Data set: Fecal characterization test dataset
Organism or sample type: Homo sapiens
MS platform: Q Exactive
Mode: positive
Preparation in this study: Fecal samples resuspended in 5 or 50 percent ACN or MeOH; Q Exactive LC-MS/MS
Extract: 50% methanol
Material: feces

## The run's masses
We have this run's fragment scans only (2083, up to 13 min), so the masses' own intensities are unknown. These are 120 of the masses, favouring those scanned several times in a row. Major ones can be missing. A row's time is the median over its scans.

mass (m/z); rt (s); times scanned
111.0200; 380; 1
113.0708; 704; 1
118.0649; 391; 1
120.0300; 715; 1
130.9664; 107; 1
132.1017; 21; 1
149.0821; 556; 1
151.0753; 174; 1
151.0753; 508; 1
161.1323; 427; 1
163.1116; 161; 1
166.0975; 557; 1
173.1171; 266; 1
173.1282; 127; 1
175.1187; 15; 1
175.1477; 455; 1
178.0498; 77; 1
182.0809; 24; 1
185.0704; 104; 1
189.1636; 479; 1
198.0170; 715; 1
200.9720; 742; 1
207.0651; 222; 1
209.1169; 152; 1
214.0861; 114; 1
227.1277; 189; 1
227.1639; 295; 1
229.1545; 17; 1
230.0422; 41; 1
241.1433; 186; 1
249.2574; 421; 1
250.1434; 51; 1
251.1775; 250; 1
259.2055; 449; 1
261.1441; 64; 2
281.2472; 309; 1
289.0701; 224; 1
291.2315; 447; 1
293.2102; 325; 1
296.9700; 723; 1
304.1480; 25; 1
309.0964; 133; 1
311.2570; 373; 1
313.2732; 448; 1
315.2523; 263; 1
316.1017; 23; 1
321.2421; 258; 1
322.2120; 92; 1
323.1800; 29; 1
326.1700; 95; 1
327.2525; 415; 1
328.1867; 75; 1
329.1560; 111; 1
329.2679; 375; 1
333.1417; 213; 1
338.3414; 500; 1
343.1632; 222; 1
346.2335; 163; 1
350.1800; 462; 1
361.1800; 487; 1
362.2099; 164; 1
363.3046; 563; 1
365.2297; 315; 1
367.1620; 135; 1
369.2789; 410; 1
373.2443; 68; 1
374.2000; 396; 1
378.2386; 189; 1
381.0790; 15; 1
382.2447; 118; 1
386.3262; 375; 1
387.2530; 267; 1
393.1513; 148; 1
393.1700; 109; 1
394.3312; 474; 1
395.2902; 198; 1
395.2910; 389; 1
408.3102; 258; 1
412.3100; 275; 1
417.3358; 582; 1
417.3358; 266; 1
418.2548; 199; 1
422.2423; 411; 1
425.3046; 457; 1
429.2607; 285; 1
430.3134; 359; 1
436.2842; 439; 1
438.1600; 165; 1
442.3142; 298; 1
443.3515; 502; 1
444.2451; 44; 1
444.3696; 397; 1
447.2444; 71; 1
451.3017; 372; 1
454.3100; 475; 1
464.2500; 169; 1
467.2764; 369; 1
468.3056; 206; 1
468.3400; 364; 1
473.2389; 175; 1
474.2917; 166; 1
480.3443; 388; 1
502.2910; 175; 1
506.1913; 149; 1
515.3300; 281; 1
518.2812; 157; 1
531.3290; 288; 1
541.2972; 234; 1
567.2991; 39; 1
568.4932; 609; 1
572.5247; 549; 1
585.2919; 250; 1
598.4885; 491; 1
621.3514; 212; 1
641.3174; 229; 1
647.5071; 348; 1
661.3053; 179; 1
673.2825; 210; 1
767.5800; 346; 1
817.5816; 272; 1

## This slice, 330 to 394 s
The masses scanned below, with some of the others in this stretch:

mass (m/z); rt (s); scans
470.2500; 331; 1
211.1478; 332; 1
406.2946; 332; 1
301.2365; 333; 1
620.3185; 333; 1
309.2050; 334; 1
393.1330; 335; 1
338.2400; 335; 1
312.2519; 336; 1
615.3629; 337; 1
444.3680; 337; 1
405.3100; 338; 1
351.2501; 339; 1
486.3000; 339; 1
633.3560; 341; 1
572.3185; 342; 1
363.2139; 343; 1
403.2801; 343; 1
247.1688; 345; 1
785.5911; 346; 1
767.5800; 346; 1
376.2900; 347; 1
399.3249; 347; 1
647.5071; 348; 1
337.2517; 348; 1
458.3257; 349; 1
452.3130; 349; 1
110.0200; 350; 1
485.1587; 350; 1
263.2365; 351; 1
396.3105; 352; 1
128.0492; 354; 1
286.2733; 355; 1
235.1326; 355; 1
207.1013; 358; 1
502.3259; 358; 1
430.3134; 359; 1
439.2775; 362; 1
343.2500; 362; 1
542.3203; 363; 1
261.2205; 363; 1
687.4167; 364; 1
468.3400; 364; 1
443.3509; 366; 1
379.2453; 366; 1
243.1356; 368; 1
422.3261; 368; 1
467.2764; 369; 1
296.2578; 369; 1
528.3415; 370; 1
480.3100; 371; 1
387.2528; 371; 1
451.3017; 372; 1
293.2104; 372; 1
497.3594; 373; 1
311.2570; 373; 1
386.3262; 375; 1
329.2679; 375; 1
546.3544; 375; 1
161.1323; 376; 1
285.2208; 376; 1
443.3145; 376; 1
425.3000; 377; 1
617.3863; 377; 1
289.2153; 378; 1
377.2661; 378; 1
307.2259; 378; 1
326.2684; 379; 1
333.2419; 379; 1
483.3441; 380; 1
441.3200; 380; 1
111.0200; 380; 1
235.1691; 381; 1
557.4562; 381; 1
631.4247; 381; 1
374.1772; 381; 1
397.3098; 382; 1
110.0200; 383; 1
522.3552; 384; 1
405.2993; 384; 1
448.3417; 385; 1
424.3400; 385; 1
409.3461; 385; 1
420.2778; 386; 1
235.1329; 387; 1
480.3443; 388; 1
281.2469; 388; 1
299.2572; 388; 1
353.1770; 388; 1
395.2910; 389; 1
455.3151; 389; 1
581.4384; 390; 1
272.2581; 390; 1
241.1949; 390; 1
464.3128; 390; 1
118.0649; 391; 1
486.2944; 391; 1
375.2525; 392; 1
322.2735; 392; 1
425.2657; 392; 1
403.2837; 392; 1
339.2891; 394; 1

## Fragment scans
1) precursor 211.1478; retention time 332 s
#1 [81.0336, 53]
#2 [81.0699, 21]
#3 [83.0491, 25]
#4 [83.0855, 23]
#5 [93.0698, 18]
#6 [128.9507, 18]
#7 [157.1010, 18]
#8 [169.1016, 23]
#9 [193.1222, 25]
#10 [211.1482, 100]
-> The ion is C16H19+. A better scan would help confirm this.
Peak formulas, by exact mass:
81.0699 = C6H9+ (C10H10 lost)
83.0855 = C6H11+ (C10H8 lost)
93.0698 = C7H9+ (C9H10 lost)
157.1010 = C12H13+ (C4H6 lost)
169.1016 = C13H13+ (C3H6 lost)
211.1482 = C16H19+ precursor

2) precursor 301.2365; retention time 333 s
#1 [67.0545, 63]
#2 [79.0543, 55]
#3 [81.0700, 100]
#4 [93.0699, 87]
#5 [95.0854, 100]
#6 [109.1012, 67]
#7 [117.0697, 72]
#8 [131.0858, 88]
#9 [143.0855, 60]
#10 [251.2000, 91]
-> Formula candidates: C17H33O4+ 0.79. If right, neutral C17H32O4, [M+H]+. Under C17H33O4+: fragment formulas: 251.2000 C16H27O2+, 143.0855 C11H11+, 131.0858 C10H11+, 117.0697 C9H9+, 109.1012 C8H13+, 95.0854 C7H11+, 93.0699 C7H9+, 81.0700 C6H9+, 79.0543 C6H7+, 67.0545 C5H7+.

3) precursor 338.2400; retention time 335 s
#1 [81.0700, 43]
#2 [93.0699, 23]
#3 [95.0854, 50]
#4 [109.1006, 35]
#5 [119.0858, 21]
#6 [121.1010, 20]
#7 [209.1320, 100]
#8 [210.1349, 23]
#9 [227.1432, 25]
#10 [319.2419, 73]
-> Small ions: 121.1010 C9H13+, 119.0858 C9H11+, 109.1006 C8H13+, 95.0854 C7H11+, 93.0699 C7H9+, 81.0700 C6H9+.

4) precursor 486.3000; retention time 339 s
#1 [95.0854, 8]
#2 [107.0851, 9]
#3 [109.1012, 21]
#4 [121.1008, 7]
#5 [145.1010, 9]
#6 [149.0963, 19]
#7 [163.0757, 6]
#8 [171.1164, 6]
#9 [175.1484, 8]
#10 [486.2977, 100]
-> Formula candidates: C32H40NO3+ 0.63. If right, neutral C32H39NO3, [M+H]+. Under C32H40NO3+: fragments: 175.1484 C13H19+, 171.1164 C13H15+, 163.0757 C10H11O2+, 149.0963 C10H13O+, 145.1010 C11H13+, 121.1008 C9H13+, 109.1012 C8H13+, 107.0851 C8H11+, 95.0854 C7H11+.

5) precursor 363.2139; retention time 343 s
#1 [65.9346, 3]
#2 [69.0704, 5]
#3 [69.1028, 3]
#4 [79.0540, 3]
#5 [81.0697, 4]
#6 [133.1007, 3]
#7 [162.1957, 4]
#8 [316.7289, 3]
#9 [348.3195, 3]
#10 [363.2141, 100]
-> Ion formula probably C19H32NaO5+. This ion alone may not settle the call.
Peak formulas, by exact mass:
69.0704 = C5H9+
79.0540 = C6H7+
81.0697 = C6H9+
133.1007 = C10H13+
363.2141 = C19H32NaO5+ precursor

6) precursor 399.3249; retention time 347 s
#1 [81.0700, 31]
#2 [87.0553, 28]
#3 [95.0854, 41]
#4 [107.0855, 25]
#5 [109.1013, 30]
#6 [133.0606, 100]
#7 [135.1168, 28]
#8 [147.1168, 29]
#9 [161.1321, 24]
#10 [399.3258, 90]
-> C27H43O2+; most likely C27H46O4 as [M+H-2H2O]+. No structure assigned. Likely class: Steroids and steroid derivatives.
Structure candidates, most likely first:
0.10 3beta,7beta-Dihydroxy-5beta-cholestan-26-oic acid, CC(CCCC(C)C1CCC2C3C(O)CC4CC(O)CCC4(C)C3CCC12C)C(=O)O as [M+H-2H2O]+
0.10 3-hydroxy-5-cholestenoic acid, CC(CCCC(C)C1CCC2C3CC=C4CC(O)CCC4(C)C3CCC12C)C(=O)O as [M+H-H2O]+
0.80 something else
Peak formulas, by exact mass:
81.0700 = C6H9+
95.0854 = C7H11+
107.0855 = C8H11+
109.1013 = C8H13+
135.1168 = C10H15+
147.1168 = C11H15+
161.1321 = C12H17+
399.3258 = C27H43O2+ precursor

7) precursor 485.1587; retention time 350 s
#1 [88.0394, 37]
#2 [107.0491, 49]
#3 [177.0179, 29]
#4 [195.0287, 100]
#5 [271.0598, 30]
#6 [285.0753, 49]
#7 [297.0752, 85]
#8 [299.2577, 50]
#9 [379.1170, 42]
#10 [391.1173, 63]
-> C29H25O7+; most likely C29H24O7 as [M+H]+. No structure assigned.
Peak formulas, by exact mass:
107.0491 = C7H7O+
177.0179 = C9H5O4+
195.0287 = C9H7O5+
271.0598 = C15H11O5+
285.0753 = C16H13O5+
297.0752 = C17H13O5+ (C12H12O2 lost)
379.1170 = C22H19O6+ (C7H6O lost)
391.1173 = C23H19O6+ (C6H6O lost)

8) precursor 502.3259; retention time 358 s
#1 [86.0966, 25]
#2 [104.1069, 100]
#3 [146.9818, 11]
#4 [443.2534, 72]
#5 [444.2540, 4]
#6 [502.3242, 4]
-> C24H50NNaO6P+; most likely C24H50NO6P as [M+Na]+. No structure assigned. Likely class: Glycerophospholipids.
Peak formulas, by exact mass:
86.0966 = C5H12N+
104.1069 = C5H14NO+
146.9818 = C2H5NaO4P+
443.2534 = C21H41NaO6P+ (C3H9N lost)
502.3242 = C24H50NNaO6P+ precursor

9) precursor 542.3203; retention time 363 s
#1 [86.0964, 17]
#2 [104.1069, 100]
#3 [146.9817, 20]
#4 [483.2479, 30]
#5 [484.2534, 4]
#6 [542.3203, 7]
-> C26H50NNaO7P+; most likely C26H50NO7P as [M+Na]+. No structure assigned. Likely class: Glycerophospholipids.
Peak formulas, by exact mass:
86.0964 = C5H12N+
104.1069 = C5H14NO+
146.9817 = C2H5NaO4P+
483.2479 = C23H41NaO7P+ (C3H9N lost)
542.3203 = C26H50NNaO7P+ precursor

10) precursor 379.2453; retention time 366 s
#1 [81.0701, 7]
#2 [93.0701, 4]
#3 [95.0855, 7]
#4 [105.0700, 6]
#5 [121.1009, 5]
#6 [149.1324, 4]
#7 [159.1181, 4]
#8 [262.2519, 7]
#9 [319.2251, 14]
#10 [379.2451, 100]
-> C20H36NaO5+; most likely C20H36O5 as [M+Na]+. No structure assigned.
Peak formulas, by exact mass:
81.0701 = C6H9+
93.0701 = C7H9+
95.0855 = C7H11+
105.0700 = C8H9+
121.1009 = C9H13+
149.1324 = C11H17+
319.2251 = C18H32NaO3+ (C2H4O2 lost)
379.2451 = C20H36NaO5+ precursor

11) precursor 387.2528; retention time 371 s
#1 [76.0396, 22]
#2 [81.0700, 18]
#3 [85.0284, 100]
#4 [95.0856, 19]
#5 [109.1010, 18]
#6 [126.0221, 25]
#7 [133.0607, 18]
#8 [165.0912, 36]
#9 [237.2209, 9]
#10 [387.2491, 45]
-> Ion formula probably C24H35O4+.
Peak formulas, by exact mass:
81.0700 = C6H9+
85.0284 = C4H5O2+
95.0856 = C7H11+
109.1010 = C8H13+
165.0912 = C10H13O2+
237.2209 = C16H29O+ (C8H6O3 lost)
387.2491 = C24H35O4+ precursor

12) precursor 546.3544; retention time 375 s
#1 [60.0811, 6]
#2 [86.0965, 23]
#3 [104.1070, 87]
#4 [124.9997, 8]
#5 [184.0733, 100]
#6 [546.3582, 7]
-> Fragments are those of a lysophosphatidylcholine. Mass fits LPC 20:3, C28H52NO7P, as [M+H]+.
Peak formulas, by exact mass:
60.0811 = C3H10N+
86.0965 = C5H12N+
104.1070 = C5H14NO+
124.9997 = C2H6O4P+
184.0733 = C5H15NO4P+
546.3582 = C28H53NO7P+ precursor

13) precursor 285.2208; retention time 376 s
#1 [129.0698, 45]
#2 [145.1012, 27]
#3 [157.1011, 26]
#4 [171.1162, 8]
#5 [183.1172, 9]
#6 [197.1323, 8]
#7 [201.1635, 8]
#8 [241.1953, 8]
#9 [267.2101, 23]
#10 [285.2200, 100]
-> The ion is C20H29O+.
Peak formulas, by exact mass:
129.0698 = C10H9+ (C10H20O lost)
145.1012 = C11H13+ (C9H16O lost)
157.1011 = C12H13+ (C8H16O lost)
171.1162 = C13H15+ (C7H14O lost)
183.1172 = C14H15+ (C6H14O lost)
197.1323 = C15H17+ (C5H12O lost)
201.1635 = C15H21+ (C5H8O lost)
241.1953 = C18H25+ (C2H4O lost)
267.2101 = C20H27+ (H2O lost)
285.2200 = C20H29O+ precursor

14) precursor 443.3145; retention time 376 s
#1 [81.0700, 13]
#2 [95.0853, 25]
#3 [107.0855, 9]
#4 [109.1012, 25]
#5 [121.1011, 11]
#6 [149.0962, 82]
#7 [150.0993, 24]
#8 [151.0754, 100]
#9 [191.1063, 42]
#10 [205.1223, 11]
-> The ion is C28H43O4+. Likely class: Prenol lipids.
Structure candidates for C28H42O4 [M+H]+, most likely first:
0.10 CC(=CCCC(C)=CCCC1(C)CCc2cc(O)c(C)c(C)c2O1)CCC=C(CO)CO
0.04 CC(=CCCC1(C)CCc2c(C)c(O)cc(C)c2O1)CCC=C(C)CCCC(C)C(=O)O
0.03 COc1cc(C)c2c(c1)CCC(C)(CCC=C(C)CCC=C(C)CCCC(C)C(=O)O)O2
0.83 something else
Peak formulas, by exact mass:
81.0700 = C6H9+
95.0853 = C7H11+
107.0855 = C8H11+
109.1012 = C8H13+
121.1011 = C9H13+
149.0962 = C10H13O+
151.0754 = C9H11O2+
191.1063 = C12H15O2+
205.1223 = C13H17O2+

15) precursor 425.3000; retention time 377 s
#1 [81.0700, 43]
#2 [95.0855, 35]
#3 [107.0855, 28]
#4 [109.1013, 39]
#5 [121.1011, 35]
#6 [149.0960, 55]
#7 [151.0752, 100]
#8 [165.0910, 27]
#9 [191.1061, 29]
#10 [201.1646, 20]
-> Ion C23H41N2O5+; neutral C23H40N2O5, RDBE 5; structure open.
Peak formulas, by exact mass:
81.0700 = C6H9+
95.0855 = C7H11+
107.0855 = C8H11+
109.1013 = C8H13+
121.1011 = C9H13+
149.0960 = C10H13O+
151.0752 = C9H11O2+
165.0910 = C10H13O2+
191.1061 = C12H15O2+
201.1646 = C15H21+

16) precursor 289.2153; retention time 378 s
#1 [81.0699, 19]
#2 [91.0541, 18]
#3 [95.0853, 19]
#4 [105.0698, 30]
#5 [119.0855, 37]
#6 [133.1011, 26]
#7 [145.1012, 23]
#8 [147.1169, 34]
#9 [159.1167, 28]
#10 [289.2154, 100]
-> The ion is C19H29O2+.
Peak formulas, by exact mass:
81.0699 = C6H9+
91.0541 = C7H7+ (C12H22O2 lost)
95.0853 = C7H11+ (C12H18O2 lost)
105.0698 = C8H9+ (C11H20O2 lost)
119.0855 = C9H11+ (C10H18O2 lost)
133.1011 = C10H13+ (C9H16O2 lost)
145.1012 = C11H13+ (C8H16O2 lost)
147.1169 = C11H15+ (C8H14O2 lost)
159.1167 = C12H15+ (C7H14O2 lost)
289.2154 = C19H29O2+ precursor

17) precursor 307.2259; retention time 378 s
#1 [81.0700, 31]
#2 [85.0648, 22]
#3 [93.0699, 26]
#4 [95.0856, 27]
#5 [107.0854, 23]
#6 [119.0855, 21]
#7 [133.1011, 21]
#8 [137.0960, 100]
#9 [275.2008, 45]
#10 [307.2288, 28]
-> The ion is C19H31O3+.
Peak formulas, by exact mass:
81.0700 = C6H9+
85.0648 = C5H9O+
93.0699 = C7H9+
95.0856 = C7H11+
107.0854 = C8H11+
119.0855 = C9H11+ (C10H20O3 lost)
133.1011 = C10H13+ (C9H18O3 lost)
137.0960 = C9H13O+ (C10H18O2 lost)
275.2008 = C18H27O2+ (CH4O lost)
307.2288 = C19H31O3+ precursor

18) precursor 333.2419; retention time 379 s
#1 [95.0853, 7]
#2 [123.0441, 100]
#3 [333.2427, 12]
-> The ion is C21H33O3+.
Peak formulas, by exact mass:
95.0853 = C7H11+
123.0441 = C7H7O2+
333.2427 = C21H33O3+ precursor

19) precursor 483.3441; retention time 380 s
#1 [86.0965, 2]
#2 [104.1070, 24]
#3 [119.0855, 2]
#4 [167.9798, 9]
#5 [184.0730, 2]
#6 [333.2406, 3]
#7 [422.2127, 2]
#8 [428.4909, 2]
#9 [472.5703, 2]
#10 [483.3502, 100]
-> Small ions: 119.0855 C9H11+, 104.1070 C5H14NO+, 86.0965 C5H12N+. Often a marker: 104.1070 (choline); isomers are possible.

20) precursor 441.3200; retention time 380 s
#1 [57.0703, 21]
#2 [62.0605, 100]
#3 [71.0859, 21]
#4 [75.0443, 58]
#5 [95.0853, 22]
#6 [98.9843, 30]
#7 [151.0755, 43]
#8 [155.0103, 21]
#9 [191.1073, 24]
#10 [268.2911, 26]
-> Small ions: 151.0755 C9H11O2+, 95.0853 C7H11+, 75.0443 C3H7O2+, 71.0859 C5H11+, 62.0605 C2H8NO+, 57.0703 C4H9+.

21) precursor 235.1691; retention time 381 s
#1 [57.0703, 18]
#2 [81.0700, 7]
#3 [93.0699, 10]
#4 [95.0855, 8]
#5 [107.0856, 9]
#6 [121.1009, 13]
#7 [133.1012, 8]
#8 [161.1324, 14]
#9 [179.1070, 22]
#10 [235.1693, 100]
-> The ion is C15H23O2+.
Peak formulas, by exact mass:
57.0703 = C4H9+ (C11H14O2 lost)
81.0700 = C6H9+ (C9H14O2 lost)
93.0699 = C7H9+ (C8H14O2 lost)
95.0855 = C7H11+ (C8H12O2 lost)
107.0856 = C8H11+ (C7H12O2 lost)
121.1009 = C9H13+ (C6H10O2 lost)
133.1012 = C10H13+ (C5H10O2 lost)
161.1324 = C12H17+ (C3H6O2 lost)
179.1070 = C11H15O2+ (C4H8 lost)
235.1693 = C15H23O2+ precursor

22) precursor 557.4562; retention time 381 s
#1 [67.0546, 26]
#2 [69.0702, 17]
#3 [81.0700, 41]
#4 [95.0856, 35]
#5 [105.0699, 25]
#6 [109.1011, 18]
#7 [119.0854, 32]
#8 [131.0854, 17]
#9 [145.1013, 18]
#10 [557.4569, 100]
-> The ion is C36H61O4+. Likely class: Fatty Acyls.
Peak formulas, by exact mass:
67.0546 = C5H7+
69.0702 = C5H9+
81.0700 = C6H9+
95.0856 = C7H11+
105.0699 = C8H9+
109.1011 = C8H13+
119.0854 = C9H11+
131.0854 = C10H11+
145.1013 = C11H13+
557.4569 = C36H61O4+ precursor

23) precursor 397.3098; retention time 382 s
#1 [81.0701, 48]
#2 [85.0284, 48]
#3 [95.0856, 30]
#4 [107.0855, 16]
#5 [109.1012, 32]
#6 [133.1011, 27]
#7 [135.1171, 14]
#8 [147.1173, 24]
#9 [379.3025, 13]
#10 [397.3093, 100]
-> The ion is C27H41O2+.
Peak formulas, by exact mass:
81.0701 = C6H9+
85.0284 = C4H5O2+
95.0856 = C7H11+
107.0855 = C8H11+
109.1012 = C8H13+
133.1011 = C10H13+
135.1171 = C10H15+
147.1173 = C11H15+
397.3093 = C27H41O2+ precursor

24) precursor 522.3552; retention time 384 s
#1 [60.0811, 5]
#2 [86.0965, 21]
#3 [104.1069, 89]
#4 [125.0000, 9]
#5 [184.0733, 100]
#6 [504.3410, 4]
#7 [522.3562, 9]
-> Fragments are those of a lysophosphatidylcholine. Mass fits LPC 18:1, C26H52NO7P, as [M+H]+.
Peak formulas, by exact mass:
60.0811 = C3H10N+
86.0965 = C5H12N+
104.1069 = C5H14NO+
125.0000 = C2H6O4P+
184.0733 = C5H15NO4P+
522.3562 = C26H53NO7P+ precursor

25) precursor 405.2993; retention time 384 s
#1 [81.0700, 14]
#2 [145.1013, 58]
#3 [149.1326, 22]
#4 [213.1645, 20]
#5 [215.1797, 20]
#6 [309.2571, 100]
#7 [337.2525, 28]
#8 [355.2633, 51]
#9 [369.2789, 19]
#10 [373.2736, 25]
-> [M+H]+, C25H40O4, C(=O)(CCC(C)C1CCC2C3CCC4CC(O)CCC4(C)C3CC(=O)C12C)OC, methyl (3alpha)-3-hydroxy-12-oxocholan-24-oate [level 2]. Class: Steroids and steroid derivatives.
Peak formulas, by exact mass:
81.0700 = C6H9+
145.1013 = C11H13+
149.1326 = C11H17+
213.1645 = C16H21+ (C9H20O4 lost)
215.1797 = C16H23+ (C9H18O4 lost)
309.2571 = C23H33+
337.2525 = C24H33O+
355.2633 = C24H35O2+
369.2789 = C25H37O2+ (2 H2O lost)
373.2736 = C24H37O3+ (CH4O lost)

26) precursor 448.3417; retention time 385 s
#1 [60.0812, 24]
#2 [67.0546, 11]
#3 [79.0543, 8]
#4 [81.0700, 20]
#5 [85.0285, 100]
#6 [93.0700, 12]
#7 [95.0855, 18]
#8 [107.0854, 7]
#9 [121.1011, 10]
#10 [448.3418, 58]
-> C27H45NO4, seen as [M+H]+: CAR 20:4. Double-bond position and branching are not determined. Compound class: acylcarnitine.
Peak formulas, by exact mass:
60.0812 = C3H10N+
67.0546 = C5H7+
79.0543 = C6H7+
81.0700 = C6H9+
85.0285 = C4H5O2+
93.0700 = C7H9+
95.0855 = C7H11+
107.0854 = C8H11+
121.1011 = C9H13+
448.3418 = C27H46NO4+ precursor

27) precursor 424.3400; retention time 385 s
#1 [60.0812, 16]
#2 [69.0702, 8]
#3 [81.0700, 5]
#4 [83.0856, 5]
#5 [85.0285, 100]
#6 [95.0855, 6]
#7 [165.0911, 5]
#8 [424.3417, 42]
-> The ion is C25H46NO4+. Likely class: Fatty Acyls.
Peak formulas, by exact mass:
60.0812 = C3H10N+
69.0702 = C5H9+
81.0700 = C6H9+
83.0856 = C6H11+
85.0285 = C4H5O2+
95.0855 = C7H11+
165.0911 = C10H13O2+
424.3417 = C25H46NO4+ precursor

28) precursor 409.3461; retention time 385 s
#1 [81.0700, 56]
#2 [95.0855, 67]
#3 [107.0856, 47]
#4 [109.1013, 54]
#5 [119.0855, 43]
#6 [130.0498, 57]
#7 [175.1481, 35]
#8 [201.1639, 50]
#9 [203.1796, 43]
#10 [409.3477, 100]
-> The ion is C29H45O+.
Peak formulas, by exact mass:
81.0700 = C6H9+
95.0855 = C7H11+
107.0856 = C8H11+
109.1013 = C8H13+
119.0855 = C9H11+
175.1481 = C13H19+
201.1639 = C15H21+
203.1796 = C15H23+
409.3477 = C29H45O+ precursor

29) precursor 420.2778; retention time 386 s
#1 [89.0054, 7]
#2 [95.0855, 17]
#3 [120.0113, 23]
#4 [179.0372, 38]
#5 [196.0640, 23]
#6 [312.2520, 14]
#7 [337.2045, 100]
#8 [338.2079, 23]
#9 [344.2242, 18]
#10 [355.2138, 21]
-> C21H42NO5S+; most likely C21H41NO5S as [M+H]+. No structure assigned. Likely class: Carboxylic acids and derivatives.
Structure candidates for C21H41NO5S [M+H]+, most likely first:
0.22 CCCCCCCCCCCCCCC(=O)NC(CSCC(O)CO)C(=O)O (in silico)
0.78 something else
Peak formulas, by exact mass:
89.0054 = C3H5OS+
95.0855 = C7H11+
120.0113 = C3H6NO2S+
179.0372 = C6H11O4S+
196.0640 = C6H14NO4S+
312.2520 = C18H34NO3+ (C3H8O2S lost)
337.2045 = C16H33O5S+ (C5H9N lost)
344.2242 = C18H34NO3S+ (C3H8O2 lost)

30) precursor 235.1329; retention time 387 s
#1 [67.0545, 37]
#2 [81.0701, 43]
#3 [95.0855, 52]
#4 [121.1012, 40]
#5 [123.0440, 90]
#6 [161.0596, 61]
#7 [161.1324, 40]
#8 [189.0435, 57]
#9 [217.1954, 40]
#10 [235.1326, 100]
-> Ion formula probably C14H19O3+.
Peak formulas, by exact mass:
67.0545 = C5H7+ (C9H12O3 lost)
81.0701 = C6H9+ (C8H10O3 lost)
95.0855 = C7H11+ (C7H8O3 lost)
121.1012 = C9H13+ (C5H6O3 lost)
123.0440 = C7H7O2+ (C7H12O lost)
161.0596 = C10H9O2+ (C4H10O lost)
161.1324 = C12H17+ (C2H2O3 lost)
235.1326 = C14H19O3+ precursor

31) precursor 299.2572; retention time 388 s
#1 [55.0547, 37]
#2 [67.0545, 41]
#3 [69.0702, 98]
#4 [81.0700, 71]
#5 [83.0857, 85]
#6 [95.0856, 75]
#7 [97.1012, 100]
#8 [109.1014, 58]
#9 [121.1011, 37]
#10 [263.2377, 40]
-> The ion is C18H35O3+.
Peak formulas, by exact mass:
55.0547 = C4H7+
67.0545 = C5H7+
69.0702 = C5H9+
81.0700 = C6H9+
83.0857 = C6H11+
95.0856 = C7H11+
97.1012 = C7H13+
109.1014 = C8H13+ (C10H22O3 lost)
121.1011 = C9H13+
263.2377 = C18H31O+ (2 H2O lost)

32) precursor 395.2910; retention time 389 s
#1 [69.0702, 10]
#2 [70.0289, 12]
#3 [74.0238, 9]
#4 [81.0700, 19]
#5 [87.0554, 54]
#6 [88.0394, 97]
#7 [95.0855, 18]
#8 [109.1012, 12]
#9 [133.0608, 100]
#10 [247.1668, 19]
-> Tentative: FA 18:2 amide of asparagine (C22H38N2O4, [M+H]+). Class: N-acyl amide.
Peak formulas, by exact mass:
69.0702 = C5H9+
70.0289 = C3H4NO+
74.0238 = C2H4NO2+
81.0700 = C6H9+
87.0554 = C3H7N2O+
88.0394 = C3H6NO2+
95.0855 = C7H11+
109.1012 = C8H13+
133.0608 = C4H9N2O3+

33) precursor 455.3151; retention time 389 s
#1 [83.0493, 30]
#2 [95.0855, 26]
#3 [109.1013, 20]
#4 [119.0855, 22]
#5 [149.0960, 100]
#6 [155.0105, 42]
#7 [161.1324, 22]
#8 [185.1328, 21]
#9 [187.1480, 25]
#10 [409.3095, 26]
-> The ion is C29H43O4+.
Structure candidates for C29H42O4 [M+H]+, most likely first:
0.19 CC1(C)CCC2(C(=O)O)CCC3C(=CC(=O)C4C3(C)CCC3C(C)(C)C(=O)CCC34C)C2C1
0.05 CC1C(=O)CCC2(C)C3=CC(=O)C4C5CC(C)(C)CCC5(C(=O)O)CCC4(C)C3(C)CCC12
0.03 C=C1CCC2(C(=O)O)CCC3(C)C(=CCC4C5(C)CCC(O)C(C)(C=O)C5CCC43C)C2C1
0.73 something else
Peak formulas, by exact mass:
83.0493 = C5H7O+
95.0855 = C7H11+
109.1013 = C8H13+
119.0855 = C9H11+
149.0960 = C10H13O+
161.1324 = C12H17+
185.1328 = C14H17+
187.1480 = C14H19+
409.3095 = C28H41O2+ (CH2O2 lost)

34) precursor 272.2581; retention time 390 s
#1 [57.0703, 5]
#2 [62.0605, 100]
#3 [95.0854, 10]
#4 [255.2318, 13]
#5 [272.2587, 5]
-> Lipid: NAE 14:0 (C16H33NO2, [M+H]+).
Peak formulas, by exact mass:
57.0703 = C4H9+
62.0605 = C2H8NO+
95.0854 = C7H11+
255.2318 = C16H31O2+ (NH3 lost)
272.2587 = C16H34NO2+ precursor

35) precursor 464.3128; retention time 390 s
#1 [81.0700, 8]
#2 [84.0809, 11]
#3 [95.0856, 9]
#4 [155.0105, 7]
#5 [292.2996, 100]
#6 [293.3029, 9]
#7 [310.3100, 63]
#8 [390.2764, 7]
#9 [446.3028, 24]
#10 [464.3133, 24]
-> C23H47NO6P+; most likely C23H46NO6P as [M+H]+. No structure assigned. Likely class: Glycerophospholipids.
Structure candidates for C23H46NO6P [M+H]+, most likely first:
0.13 CCCCCC=CCC=CCCCCCCCCNCCOP(=O)(O)OCC(O)CO (in silico)
0.87 something else
Peak formulas, by exact mass:
81.0700 = C6H9+
84.0809 = C5H10N+
95.0856 = C7H11+
155.0105 = C3H8O5P+
292.2996 = C20H38N+ (C3H9O6P lost)
310.3100 = C20H40NO+ (C3H7O5P lost)
390.2764 = C20H41NO4P+ (C3H6O2 lost)
446.3028 = C23H45NO5P+ (H2O lost)
464.3133 = C23H47NO6P+ precursor

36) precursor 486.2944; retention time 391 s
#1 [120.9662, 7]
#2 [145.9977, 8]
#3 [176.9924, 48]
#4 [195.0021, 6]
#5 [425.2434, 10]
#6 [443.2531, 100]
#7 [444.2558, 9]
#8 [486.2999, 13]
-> Elutes with scan 35, and the two masses fit one molecule, C23H46NO6P, as [M+H]+ there and [M+Na]+ here. [M+Na]+ of LPE O-18:2, C23H46NO6P.
Peak formulas, by exact mass:
145.9977 = C2H6NNaO3P+
176.9924 = C3H7NaO5P+
195.0021 = C3H9NaO6P+
425.2434 = C21H39NaO5P+ (C2H7NO lost)
443.2531 = C21H41NaO6P+ (C2H5N lost)
486.2999 = C23H46NNaO6P+ precursor

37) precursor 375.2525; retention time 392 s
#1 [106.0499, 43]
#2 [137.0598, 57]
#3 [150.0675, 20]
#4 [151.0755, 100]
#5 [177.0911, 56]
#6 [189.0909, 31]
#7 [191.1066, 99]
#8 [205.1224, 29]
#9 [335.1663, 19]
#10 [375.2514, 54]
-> The ion is C23H35O4+.
Peak formulas, by exact mass:
137.0598 = C8H9O2+
150.0675 = C9H10O2+•
151.0755 = C9H11O2+
177.0911 = C11H13O2+ (C12H22O2 lost)
189.0909 = C12H13O2+ (C11H22O2 lost)
191.1066 = C12H15O2+ (C11H20O2 lost)
205.1224 = C13H17O2+ (C10H18O2 lost)
375.2514 = C23H35O4+ precursor

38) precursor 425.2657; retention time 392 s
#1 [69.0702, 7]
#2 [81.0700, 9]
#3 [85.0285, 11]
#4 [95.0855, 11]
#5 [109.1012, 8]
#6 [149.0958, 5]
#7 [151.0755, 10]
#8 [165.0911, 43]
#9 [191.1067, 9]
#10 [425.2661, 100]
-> C25H38NaO4+; most likely C25H38O4 as [M+Na]+. No structure assigned. Likely class: Steroids and steroid derivatives. This ion alone may not settle the call.
Peak formulas, by exact mass:
69.0702 = C5H9+
81.0700 = C6H9+
85.0285 = C4H5O2+
95.0855 = C7H11+
109.1012 = C8H13+
149.0958 = C10H13O+
151.0755 = C9H11O2+
165.0911 = C10H13O2+
191.1067 = C12H15O2+
425.2661 = C25H38NaO4+ precursor

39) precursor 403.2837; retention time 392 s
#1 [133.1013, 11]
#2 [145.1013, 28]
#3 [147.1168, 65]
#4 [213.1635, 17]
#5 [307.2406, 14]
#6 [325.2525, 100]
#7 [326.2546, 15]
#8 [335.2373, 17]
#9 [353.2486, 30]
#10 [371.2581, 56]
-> Elutes with scan 38, and the two masses fit one molecule, C25H38O4, as [M+Na]+ there and [M+H]+ here. So this ion is probably C25H39O4+.
Peak formulas, by exact mass:
133.1013 = C10H13+
145.1013 = C11H13+
147.1168 = C11H15+
213.1635 = C16H21+ (C9H18O4 lost)
325.2525 = C23H33O+ (C2H6O3 lost)
335.2373 = C24H31O+
353.2486 = C24H33O2+
371.2581 = C24H35O3+ (CH4O lost)

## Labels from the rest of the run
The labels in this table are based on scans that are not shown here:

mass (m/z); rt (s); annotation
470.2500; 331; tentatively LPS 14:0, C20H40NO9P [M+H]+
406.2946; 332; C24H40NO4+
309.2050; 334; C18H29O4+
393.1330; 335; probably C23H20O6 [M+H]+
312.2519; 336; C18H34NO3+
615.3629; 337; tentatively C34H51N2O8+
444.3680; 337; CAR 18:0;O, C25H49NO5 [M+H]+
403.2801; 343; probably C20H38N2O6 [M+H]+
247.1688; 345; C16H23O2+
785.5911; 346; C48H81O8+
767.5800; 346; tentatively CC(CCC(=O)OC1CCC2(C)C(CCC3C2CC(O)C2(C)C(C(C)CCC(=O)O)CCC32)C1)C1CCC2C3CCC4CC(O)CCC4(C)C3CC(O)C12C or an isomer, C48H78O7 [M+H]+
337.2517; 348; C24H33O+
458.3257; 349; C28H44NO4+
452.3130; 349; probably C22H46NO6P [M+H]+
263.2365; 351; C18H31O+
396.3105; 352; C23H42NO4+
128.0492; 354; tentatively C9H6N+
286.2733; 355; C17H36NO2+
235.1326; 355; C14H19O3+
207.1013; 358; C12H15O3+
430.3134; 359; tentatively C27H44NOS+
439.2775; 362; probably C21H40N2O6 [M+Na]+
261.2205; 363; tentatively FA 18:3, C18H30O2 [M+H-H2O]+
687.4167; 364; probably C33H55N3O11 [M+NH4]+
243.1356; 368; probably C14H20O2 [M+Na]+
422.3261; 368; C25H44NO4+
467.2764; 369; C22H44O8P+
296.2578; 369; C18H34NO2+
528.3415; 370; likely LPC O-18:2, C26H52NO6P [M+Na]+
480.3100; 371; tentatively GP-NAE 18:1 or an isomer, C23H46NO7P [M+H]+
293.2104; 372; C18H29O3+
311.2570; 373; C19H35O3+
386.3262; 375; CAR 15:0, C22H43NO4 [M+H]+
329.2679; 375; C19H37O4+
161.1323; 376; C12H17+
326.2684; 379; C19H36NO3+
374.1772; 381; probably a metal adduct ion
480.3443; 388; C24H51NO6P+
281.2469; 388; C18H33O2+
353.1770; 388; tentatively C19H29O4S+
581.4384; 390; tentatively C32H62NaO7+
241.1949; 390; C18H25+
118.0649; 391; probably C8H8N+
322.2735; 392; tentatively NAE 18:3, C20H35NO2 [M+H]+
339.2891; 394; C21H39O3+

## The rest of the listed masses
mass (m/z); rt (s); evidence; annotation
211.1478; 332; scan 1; probably C16H19+
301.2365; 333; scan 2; not assigned
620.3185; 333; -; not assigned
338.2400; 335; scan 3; not assigned
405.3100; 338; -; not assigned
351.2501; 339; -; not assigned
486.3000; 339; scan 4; not assigned
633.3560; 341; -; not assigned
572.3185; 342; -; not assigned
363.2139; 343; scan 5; tentatively C19H32NaO5+
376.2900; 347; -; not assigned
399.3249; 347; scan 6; probably C27H46O4 [M+H-2H2O]+
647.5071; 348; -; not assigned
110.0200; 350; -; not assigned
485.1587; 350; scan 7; probably C29H24O7 [M+H]+
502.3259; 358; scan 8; probably C24H50NO6P [M+Na]+
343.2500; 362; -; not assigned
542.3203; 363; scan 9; probably C26H50NO7P [M+Na]+
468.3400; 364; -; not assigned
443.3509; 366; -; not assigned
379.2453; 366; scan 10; probably C20H36O5 [M+Na]+
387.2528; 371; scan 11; tentatively C24H35O4+
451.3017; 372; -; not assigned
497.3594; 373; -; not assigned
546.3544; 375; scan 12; LPC 20:3, C28H52NO7P [M+H]+
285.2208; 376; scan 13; C20H29O+
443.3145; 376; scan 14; C28H43O4+
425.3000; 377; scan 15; C23H41N2O5+
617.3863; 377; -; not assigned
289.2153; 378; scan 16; C19H29O2+
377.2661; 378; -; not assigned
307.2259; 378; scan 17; C19H31O3+
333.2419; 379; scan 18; C21H33O3+
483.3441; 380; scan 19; not assigned
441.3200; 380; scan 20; not assigned
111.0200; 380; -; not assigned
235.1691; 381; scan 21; C15H23O2+
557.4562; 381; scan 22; C36H61O4+
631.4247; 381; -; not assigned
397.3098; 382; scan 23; C27H41O2+
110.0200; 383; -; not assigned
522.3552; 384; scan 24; LPC 18:1, C26H52NO7P [M+H]+
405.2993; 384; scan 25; putatively methyl (3alpha)-3-hydroxy-12-oxocholan-24-oate, C25H40O4 [M+H]+
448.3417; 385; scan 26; putatively CAR 20:4, C27H45NO4 [M+H]+
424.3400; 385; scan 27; C25H46NO4+
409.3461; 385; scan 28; C29H45O+
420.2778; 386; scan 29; probably C21H41NO5S [M+H]+
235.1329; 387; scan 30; tentatively C14H19O3+
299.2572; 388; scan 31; C18H35O3+
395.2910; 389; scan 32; tentatively FA 18:2 amide of asparagine or an isomer, C22H38N2O4 [M+H]+
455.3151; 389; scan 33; C29H43O4+
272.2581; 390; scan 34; NAE 14:0, C16H33NO2 [M+H]+
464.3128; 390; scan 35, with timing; probably [M+H]+ of the molecule that gives 486.2944 (LPE O-18:2)
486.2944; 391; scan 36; LPE O-18:2, C23H46NO6P [M+Na]+
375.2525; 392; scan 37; C23H35O4+
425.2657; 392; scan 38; probably C25H38O4 [M+Na]+
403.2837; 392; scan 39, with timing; probably [M+H]+ of the molecule that gives 425.2657 (C25H38O4)

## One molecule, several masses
- At 391 s, 2 masses probably come from one molecule, LPE O-18:2 (C23H46NO6P): 486.2944 [M+Na]+ and 464.3128 [M+H]+.
- At 392 s, 2 masses probably come from one molecule, C25H38O4: 425.2657 [M+Na]+ and 403.2837 [M+H]+.